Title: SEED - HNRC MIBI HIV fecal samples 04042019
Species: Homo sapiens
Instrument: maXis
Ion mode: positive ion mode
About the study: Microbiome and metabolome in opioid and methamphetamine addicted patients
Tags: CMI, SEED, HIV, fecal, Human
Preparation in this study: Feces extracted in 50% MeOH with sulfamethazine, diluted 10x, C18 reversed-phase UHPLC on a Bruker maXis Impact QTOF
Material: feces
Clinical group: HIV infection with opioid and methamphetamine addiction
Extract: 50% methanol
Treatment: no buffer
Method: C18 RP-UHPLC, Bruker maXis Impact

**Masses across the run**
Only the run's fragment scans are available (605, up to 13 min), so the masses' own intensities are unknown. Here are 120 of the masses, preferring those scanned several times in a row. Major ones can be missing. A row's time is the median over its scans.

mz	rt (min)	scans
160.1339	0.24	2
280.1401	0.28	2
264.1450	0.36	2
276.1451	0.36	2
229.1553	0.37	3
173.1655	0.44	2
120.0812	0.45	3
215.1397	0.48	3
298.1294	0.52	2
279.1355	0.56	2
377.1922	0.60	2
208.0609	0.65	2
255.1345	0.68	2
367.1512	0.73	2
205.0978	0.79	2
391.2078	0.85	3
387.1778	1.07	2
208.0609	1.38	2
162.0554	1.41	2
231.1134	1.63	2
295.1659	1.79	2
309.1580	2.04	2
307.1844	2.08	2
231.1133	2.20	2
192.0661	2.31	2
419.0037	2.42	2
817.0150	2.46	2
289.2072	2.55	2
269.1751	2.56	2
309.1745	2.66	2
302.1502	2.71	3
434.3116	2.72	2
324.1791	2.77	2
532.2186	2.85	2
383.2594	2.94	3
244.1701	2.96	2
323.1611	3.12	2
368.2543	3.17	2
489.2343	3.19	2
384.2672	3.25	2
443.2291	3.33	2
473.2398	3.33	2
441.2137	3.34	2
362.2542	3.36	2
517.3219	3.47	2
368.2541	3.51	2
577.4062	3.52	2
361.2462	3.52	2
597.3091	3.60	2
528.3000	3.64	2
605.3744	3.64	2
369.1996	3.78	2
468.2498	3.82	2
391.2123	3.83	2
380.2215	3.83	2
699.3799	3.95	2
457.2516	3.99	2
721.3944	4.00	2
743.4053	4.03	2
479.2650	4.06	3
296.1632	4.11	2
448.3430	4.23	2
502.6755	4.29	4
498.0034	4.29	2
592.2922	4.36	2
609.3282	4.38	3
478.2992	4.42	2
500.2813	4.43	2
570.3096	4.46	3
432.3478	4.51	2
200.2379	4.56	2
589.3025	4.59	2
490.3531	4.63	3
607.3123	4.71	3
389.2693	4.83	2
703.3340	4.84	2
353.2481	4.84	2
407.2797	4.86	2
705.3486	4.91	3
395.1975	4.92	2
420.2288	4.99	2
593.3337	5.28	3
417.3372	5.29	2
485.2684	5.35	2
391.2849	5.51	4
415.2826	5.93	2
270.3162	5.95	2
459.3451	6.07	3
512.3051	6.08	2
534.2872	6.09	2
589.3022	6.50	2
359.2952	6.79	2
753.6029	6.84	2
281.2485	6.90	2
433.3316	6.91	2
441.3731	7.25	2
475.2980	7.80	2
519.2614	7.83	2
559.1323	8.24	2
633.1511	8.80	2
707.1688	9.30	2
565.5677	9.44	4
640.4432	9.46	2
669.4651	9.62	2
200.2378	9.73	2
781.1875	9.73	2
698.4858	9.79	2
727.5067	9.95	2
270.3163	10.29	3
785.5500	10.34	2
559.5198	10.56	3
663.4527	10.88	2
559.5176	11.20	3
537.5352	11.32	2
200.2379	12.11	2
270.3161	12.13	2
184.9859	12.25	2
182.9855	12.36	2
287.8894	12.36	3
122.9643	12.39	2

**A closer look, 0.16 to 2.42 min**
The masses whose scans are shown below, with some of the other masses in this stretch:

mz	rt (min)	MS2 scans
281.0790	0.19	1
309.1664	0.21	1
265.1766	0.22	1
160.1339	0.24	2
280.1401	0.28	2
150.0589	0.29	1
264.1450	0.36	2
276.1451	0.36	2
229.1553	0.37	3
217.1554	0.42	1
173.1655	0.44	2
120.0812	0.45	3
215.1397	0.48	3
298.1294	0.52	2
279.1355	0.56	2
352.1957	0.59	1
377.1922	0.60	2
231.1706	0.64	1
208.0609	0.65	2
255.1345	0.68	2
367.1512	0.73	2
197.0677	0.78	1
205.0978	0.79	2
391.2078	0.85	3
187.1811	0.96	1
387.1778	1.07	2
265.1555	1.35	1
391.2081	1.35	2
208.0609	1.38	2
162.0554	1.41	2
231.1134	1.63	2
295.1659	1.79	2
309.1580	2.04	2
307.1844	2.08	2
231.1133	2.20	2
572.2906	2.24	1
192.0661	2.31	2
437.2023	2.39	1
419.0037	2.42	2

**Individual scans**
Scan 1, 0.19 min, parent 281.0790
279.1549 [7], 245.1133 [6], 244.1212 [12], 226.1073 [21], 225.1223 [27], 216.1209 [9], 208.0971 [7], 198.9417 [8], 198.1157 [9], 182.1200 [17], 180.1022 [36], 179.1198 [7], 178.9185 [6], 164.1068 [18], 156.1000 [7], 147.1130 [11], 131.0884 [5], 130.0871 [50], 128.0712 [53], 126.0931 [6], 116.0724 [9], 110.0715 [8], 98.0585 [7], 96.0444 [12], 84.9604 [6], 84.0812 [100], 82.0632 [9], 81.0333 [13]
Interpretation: Small ions: 147.1130 C6H15N2O2+, 128.0712 C6H10NO2+, 110.0715 C5H8N3+, 84.0812 C5H10N+.

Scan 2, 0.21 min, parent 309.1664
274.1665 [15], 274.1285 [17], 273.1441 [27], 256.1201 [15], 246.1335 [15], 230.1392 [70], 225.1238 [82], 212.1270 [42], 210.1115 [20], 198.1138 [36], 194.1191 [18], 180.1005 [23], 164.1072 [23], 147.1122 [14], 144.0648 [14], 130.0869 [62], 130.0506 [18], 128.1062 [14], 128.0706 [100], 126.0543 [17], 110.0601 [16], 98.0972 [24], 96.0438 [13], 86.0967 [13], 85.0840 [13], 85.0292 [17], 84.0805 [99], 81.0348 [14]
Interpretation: [M+H]+ of C12H24N2O7, probably fructosyl-lysine, NC(CCCCNCC(=O)C(O)C(O)C(O)CO)C(=O)O. Class: Carboxylic acids and derivatives.
Annotated peaks: m/z 84.0805 C5H10N+; m/z 85.0292 C4H5O2+; m/z 86.0967 C5H12N+; m/z 96.0438 C5H6NO+; m/z 98.0972 C6H12N+; m/z 110.0601 C6H8NO+; m/z 128.0706 C6H10NO2+; m/z 130.0506 C5H8NO3+; m/z 130.0869 C6H12NO2+; m/z 164.1072 C10H14NO+; m/z 194.1191 C11H16NO2+; m/z 198.1138 C10H16NO3+; m/z 225.1238 C11H17N2O3+; m/z 230.1392 C11H20NO4+ (loss of CH5NO3); m/z 246.1335 C11H20NO5+ (loss of CH5NO2); m/z 273.1441 C12H21N2O5+ (loss of 2 H2O); m/z 274.1285 C12H20NO6+ (loss of H2O + NH3)
Ranked candidates for C12H24N2O7 [M+H]+: fructosyl-lysine, NC(CCCCNCC(=O)C(O)C(O)C(O)CO)C(=O)O, p=0.77; none of these, p=0.23

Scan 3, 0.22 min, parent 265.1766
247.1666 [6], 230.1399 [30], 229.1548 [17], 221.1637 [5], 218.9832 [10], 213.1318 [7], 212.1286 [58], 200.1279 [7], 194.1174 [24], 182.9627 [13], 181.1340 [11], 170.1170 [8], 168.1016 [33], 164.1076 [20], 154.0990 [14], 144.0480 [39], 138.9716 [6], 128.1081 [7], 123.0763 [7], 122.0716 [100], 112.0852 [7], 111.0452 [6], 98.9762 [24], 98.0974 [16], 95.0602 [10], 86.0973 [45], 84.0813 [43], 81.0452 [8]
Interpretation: C11H25N2O5+; most likely C11H24N2O5 as [M+H]+. No structure assigned.
Annotated peaks: m/z 81.0452 C4H5N2+; m/z 84.0813 C5H10N+; m/z 86.0973 C5H12N+; m/z 95.0602 C5H7N2+; m/z 98.0974 C6H12N+; m/z 111.0452 C6H7O2+; m/z 128.1081 C7H14NO+; m/z 164.1076 C10H14NO+; m/z 168.1016 C9H14NO2+; m/z 170.1170 C9H16NO2+; m/z 181.1340 C10H17N2O+; m/z 194.1174 C11H16NO2+; m/z 200.1279 C10H18NO3+; m/z 212.1286 C11H18NO3+ (loss of 2 H2O + NH3); m/z 229.1548 C11H21N2O3+ (loss of 2 H2O); m/z 230.1399 C11H20NO4+ (loss of H2O + NH3); m/z 247.1666 C11H23N2O4+ (loss of H2O)
Ranked candidates for C11H24N2O5 [M+H]+: NCCCCCNC(C=O)C(O)C(O)C(O)CO (in silico), p=0.05; NCCCCCNCC(=O)C(O)C(O)C(O)CO (in silico), p=0.04; NCCCCCNC1C(O)OC(CO)C(O)C1O (in silico), p=0.03; none of these, p=0.88

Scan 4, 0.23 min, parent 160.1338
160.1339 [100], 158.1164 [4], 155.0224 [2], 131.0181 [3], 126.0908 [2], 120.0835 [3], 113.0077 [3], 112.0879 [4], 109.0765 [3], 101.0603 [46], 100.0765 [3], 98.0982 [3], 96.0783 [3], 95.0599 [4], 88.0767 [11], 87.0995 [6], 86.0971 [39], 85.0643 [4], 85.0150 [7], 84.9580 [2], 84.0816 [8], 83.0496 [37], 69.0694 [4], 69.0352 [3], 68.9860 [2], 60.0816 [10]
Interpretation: Composition C8H18NO2+; not identified further. This scan alone may not settle the call.
Annotated peaks: m/z 60.0816 C3H10N+; m/z 69.0694 C5H9+ (loss of C3H9NO2); m/z 83.0496 C5H7O+; m/z 84.0816 C5H10N+ (loss of C3H8O2); m/z 85.0643 C5H9O+ (loss of C3H9NO); m/z 86.0971 C5H12N+ (loss of C3H6O2); m/z 88.0767 C4H10NO+ (loss of C4H8O); m/z 100.0765 C5H10NO+ (loss of C3H8O); m/z 101.0603 C5H9O2+ (loss of C3H9N); m/z 126.0908 C7H12NO+; m/z 160.1339 precursor

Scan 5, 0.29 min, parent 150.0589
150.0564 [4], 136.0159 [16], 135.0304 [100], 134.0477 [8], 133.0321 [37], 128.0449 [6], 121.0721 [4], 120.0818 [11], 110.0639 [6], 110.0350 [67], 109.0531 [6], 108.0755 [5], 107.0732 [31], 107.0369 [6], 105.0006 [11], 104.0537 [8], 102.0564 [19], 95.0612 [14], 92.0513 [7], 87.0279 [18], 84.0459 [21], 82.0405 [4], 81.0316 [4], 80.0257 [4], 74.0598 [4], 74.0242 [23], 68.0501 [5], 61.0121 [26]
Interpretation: Composition C5H12NO2S+; not identified further. Much of the strong signal is not assigned to this ion.

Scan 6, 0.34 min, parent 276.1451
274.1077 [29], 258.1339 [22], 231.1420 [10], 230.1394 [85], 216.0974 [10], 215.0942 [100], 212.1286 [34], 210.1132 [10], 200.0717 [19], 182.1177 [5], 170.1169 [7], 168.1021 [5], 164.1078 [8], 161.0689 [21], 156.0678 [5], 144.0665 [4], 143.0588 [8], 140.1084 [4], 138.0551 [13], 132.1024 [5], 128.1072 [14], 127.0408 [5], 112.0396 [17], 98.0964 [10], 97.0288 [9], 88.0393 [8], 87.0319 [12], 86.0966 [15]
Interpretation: Composition C12H22NO6+; not identified further. This scan alone may not settle the call.
Annotated peaks: m/z 86.0966 C5H12N+; m/z 88.0393 C3H6NO2+; m/z 97.0288 C5H5O2+; m/z 98.0964 C6H12N+; m/z 112.0396 C5H6NO2+; m/z 128.1072 C7H14NO+; m/z 132.1024 C6H14NO2+; m/z 138.0551 C7H8NO2+; m/z 144.0665 C6H10NO3+; m/z 164.1078 C10H14NO+; m/z 168.1021 C9H14NO2+; m/z 182.1177 C10H16NO2+ (loss of C2H6O4); m/z 210.1132 C11H16NO3+; m/z 212.1286 C11H18NO3+ (loss of CH2O2 + H2O); m/z 230.1394 C11H20NO4+ (loss of CH2O2); m/z 258.1339 C12H20NO5+ (loss of H2O)

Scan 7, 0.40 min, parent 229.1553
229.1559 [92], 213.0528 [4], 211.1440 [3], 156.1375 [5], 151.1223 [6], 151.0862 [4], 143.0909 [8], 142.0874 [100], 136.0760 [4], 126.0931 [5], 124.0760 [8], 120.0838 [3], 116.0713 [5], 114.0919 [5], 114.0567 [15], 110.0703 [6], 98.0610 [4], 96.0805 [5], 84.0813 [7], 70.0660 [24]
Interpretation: Tentatively Tmap, CC(C(=O)N1CCCC1C(=O)[O-])[N+](C)(C)C (C11H21N2O3, [M]+).
Annotated peaks: m/z 70.0660 C4H8N+; m/z 84.0813 C5H10N+; m/z 96.0805 C6H10N+; m/z 114.0919 C6H12NO+; m/z 116.0713 C5H10NO2+; m/z 124.0760 C7H10NO+; m/z 142.0874 C7H12NO2+ (loss of C4H9NO); m/z 229.1559 precursor
Ranked candidates for C11H20N2O3 [M]+: Tmap, CC(C(=O)N1CCCC1C(=O)[O-])[N+](C)(C)C, p=0.57; none of these, p=0.43

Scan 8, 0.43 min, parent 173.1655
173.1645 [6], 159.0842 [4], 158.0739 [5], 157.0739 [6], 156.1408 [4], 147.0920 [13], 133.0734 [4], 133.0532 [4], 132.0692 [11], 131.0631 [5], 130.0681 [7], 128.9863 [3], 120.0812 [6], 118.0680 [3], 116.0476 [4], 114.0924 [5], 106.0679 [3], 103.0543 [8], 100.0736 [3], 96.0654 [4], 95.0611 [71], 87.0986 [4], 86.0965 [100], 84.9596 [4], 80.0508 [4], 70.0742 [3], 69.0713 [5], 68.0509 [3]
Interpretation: C9H21N2O+; most likely C9H20N2O as [M+H]+. No structure assigned. This scan alone may not settle the call.
Annotated peaks: m/z 86.0965 C5H12N+ (loss of C4H9NO); m/z 114.0924 C6H12NO+ (loss of C3H9N); m/z 173.1645 precursor

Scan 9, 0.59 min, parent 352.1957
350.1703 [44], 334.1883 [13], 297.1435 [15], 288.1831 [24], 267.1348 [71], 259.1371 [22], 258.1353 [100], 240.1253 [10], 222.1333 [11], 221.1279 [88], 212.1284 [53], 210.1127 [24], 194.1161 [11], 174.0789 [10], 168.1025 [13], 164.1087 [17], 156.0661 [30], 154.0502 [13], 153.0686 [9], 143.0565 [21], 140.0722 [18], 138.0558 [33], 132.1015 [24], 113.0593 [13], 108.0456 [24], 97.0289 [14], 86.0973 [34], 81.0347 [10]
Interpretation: Small ions: 156.0661 C7H10NO3+, 138.0558 C7H8NO2+, 97.0289 C5H5O2+, 86.0973 C5H12N+.

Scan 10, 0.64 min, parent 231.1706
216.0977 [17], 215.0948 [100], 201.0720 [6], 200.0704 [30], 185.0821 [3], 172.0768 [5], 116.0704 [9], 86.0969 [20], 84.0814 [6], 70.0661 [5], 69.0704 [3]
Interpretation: Composition C11H23N2O3+; not identified further. This scan alone may not settle the call. Much of the strong signal is not assigned to this ion.

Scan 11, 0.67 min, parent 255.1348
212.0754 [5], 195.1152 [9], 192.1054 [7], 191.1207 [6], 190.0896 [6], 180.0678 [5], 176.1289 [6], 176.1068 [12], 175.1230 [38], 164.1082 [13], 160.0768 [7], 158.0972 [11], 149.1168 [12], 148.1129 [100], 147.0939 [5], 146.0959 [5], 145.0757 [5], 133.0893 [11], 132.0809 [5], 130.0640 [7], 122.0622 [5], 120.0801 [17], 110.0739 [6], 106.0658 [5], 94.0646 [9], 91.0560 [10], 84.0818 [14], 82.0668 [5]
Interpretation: C12H19N2O4+; most likely C12H18N2O4 as [M+H]+. No structure assigned.
Annotated peaks: m/z 84.0818 C5H10N+; m/z 94.0646 C6H8N+; m/z 106.0658 C7H8N+; m/z 132.0809 C9H10N+; m/z 133.0893 C9H11N+•; m/z 145.0757 C9H9N2+; m/z 146.0959 C10H12N+; m/z 148.1129 C10H14N+; m/z 158.0972 C11H12N+; m/z 160.0768 C10H10NO+; m/z 164.1082 C10H14NO+ (loss of C2H5NO3); m/z 175.1230 C11H15N2+ (loss of CH4O4); m/z 176.1068 C11H14NO+ (loss of CH5NO3)

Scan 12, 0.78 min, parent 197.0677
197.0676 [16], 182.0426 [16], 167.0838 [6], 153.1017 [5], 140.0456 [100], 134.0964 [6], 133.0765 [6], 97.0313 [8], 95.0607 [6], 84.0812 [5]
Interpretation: Tentatively 1,7-dimethyluric acid, Cn1c(=O)[nH]c2[nH]c(=O)n(C)c2c1=O (C7H8N4O3, [M+H]+). This scan alone may not settle the call.
Annotated peaks: m/z 95.0607 C5H7N2+; m/z 140.0456 C5H6N3O2+ (loss of C2H3NO); m/z 197.0676 precursor
Ranked candidates for C7H8N4O3 [M+H]+: 1,7-dimethyluric acid, Cn1c(=O)[nH]c2[nH]c(=O)n(C)c2c1=O, p=0.58; 1,9-dimethyluric acid, Cn1c(=O)[nH]c2c([nH]c(=O)n2C)c1=O, p=0.14; 8-(hydroxymethyl)-1-methyl-3,7-dihydropurine-2,6-dione, Cn1c(=O)[nH]c2nc(CO)[nH]c2c1=O, p=0.03; none of these, p=0.25

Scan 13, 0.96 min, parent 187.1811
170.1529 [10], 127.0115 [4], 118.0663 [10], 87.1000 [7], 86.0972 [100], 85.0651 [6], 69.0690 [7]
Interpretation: C10H23N2O+; most likely C10H22N2O as [M+H]+. No structure assigned. This scan alone may not settle the call.
Annotated peaks: m/z 85.0651 C5H9O+; m/z 86.0972 C5H12N+

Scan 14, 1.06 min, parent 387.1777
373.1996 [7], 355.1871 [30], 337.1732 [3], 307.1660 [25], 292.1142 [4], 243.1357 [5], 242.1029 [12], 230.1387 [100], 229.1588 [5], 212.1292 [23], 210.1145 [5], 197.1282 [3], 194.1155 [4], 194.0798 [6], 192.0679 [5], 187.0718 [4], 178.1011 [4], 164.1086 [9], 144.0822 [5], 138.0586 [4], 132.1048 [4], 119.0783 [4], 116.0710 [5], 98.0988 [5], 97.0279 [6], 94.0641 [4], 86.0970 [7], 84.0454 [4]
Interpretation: Tentative formulas, best first: C17H27N2O8+, score 0.14. Small ions: 86.0970 C5H12N+.

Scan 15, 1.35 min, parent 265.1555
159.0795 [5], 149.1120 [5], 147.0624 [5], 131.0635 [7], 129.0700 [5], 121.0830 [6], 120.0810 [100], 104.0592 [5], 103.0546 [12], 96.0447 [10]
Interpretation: Likely Phenylalanylvaline, CC(C)C(NC(=O)C(N)Cc1ccccc1)C(=O)O or a close isomer (C14H20N2O3, [M+H]+). Class: Carboxylic acids and derivatives.
Annotated peaks: m/z 96.0447 C5H6NO+; m/z 103.0546 C8H7+; m/z 120.0810 C8H10N+; m/z 129.0700 C10H9+

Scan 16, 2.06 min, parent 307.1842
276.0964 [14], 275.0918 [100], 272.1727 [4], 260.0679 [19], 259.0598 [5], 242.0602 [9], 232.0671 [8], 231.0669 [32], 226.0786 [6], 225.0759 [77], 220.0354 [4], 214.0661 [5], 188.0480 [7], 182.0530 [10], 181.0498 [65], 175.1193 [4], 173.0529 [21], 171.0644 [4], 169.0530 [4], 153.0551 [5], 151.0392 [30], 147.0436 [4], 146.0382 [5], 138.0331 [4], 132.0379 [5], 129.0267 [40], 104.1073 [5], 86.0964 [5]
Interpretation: Small ions: 104.1073 C5H14NO+.

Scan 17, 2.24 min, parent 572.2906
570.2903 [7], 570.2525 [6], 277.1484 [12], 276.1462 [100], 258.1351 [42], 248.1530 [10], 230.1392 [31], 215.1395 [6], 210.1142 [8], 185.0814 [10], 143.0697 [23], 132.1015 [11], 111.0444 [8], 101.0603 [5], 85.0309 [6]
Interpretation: C24H46NO14+; most likely C24H45NO14 as [M+H]+. No structure assigned.
Annotated peaks: m/z 101.0603 C5H9O2+; m/z 111.0444 C6H7O2+; m/z 132.1015 C6H14NO2+; m/z 143.0697 C7H11O3+; m/z 185.0814 C9H13O4+; m/z 210.1142 C11H16NO3+; m/z 230.1392 C11H20NO4+; m/z 258.1351 C12H20NO5+; m/z 276.1462 C12H22NO6+

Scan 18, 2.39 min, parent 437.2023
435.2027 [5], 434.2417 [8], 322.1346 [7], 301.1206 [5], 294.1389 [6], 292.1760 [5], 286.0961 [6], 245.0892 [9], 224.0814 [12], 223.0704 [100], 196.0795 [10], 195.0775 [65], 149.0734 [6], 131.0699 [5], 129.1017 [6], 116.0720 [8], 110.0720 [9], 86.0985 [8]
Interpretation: Ion formula probably C20H29N4O7+.
Annotated peaks: m/z 110.0720 C5H8N3+; m/z 129.1017 C6H13N2O+; m/z 131.0699 C6H11O3+; m/z 195.0775 C9H11N2O3+; m/z 224.0814 C13H10N3O+; m/z 245.0892 C8H13N4O5+; m/z 301.1206 C16H17N2O4+

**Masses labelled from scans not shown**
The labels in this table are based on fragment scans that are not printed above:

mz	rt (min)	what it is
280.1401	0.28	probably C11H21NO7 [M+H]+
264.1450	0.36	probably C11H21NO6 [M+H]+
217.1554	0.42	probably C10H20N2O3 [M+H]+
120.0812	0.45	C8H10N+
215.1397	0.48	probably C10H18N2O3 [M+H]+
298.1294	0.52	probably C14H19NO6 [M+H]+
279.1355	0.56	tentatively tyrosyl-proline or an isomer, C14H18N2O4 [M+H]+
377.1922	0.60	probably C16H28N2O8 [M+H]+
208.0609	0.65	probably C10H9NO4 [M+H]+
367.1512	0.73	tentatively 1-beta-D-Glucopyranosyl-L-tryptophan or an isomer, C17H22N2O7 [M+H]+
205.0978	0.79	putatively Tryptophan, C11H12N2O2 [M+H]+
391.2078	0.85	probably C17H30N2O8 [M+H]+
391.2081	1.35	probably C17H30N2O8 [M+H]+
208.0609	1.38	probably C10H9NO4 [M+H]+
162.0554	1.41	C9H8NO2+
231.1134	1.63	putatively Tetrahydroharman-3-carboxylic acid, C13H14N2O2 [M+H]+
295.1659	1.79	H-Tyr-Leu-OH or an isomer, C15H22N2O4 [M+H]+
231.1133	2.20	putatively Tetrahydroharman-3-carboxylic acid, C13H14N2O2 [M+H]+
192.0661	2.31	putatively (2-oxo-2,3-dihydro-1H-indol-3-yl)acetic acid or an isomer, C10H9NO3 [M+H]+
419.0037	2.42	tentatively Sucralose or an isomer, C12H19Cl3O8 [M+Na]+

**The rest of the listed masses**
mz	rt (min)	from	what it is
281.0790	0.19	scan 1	unknown
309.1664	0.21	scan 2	likely fructosyl-lysine, C12H24N2O7 [M+H]+
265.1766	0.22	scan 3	probably C11H24N2O5 [M+H]+
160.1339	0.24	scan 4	probably C8H18NO2+
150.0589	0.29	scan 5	probably C5H12NO2S+ (the spectrum may be mixed)
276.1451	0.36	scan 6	probably C12H22NO6+
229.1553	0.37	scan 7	tentatively Tmap, C11H21N2O3 [M]+
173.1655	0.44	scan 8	probably C9H20N2O [M+H]+
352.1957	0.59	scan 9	unknown
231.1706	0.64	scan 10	probably C11H23N2O3+ (the spectrum may be mixed)
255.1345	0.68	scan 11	probably C12H18N2O4 [M+H]+
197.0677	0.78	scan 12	tentatively 1,7-dimethyluric acid, C7H8N4O3 [M+H]+
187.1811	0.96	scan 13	probably C10H22N2O [M+H]+
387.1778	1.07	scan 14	unknown
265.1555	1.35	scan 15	likely Phenylalanylvaline or an isomer, C14H20N2O3 [M+H]+
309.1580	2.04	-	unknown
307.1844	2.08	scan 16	unknown
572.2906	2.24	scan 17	probably C24H45NO14 [M+H]+
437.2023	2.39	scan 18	tentatively C20H29N4O7+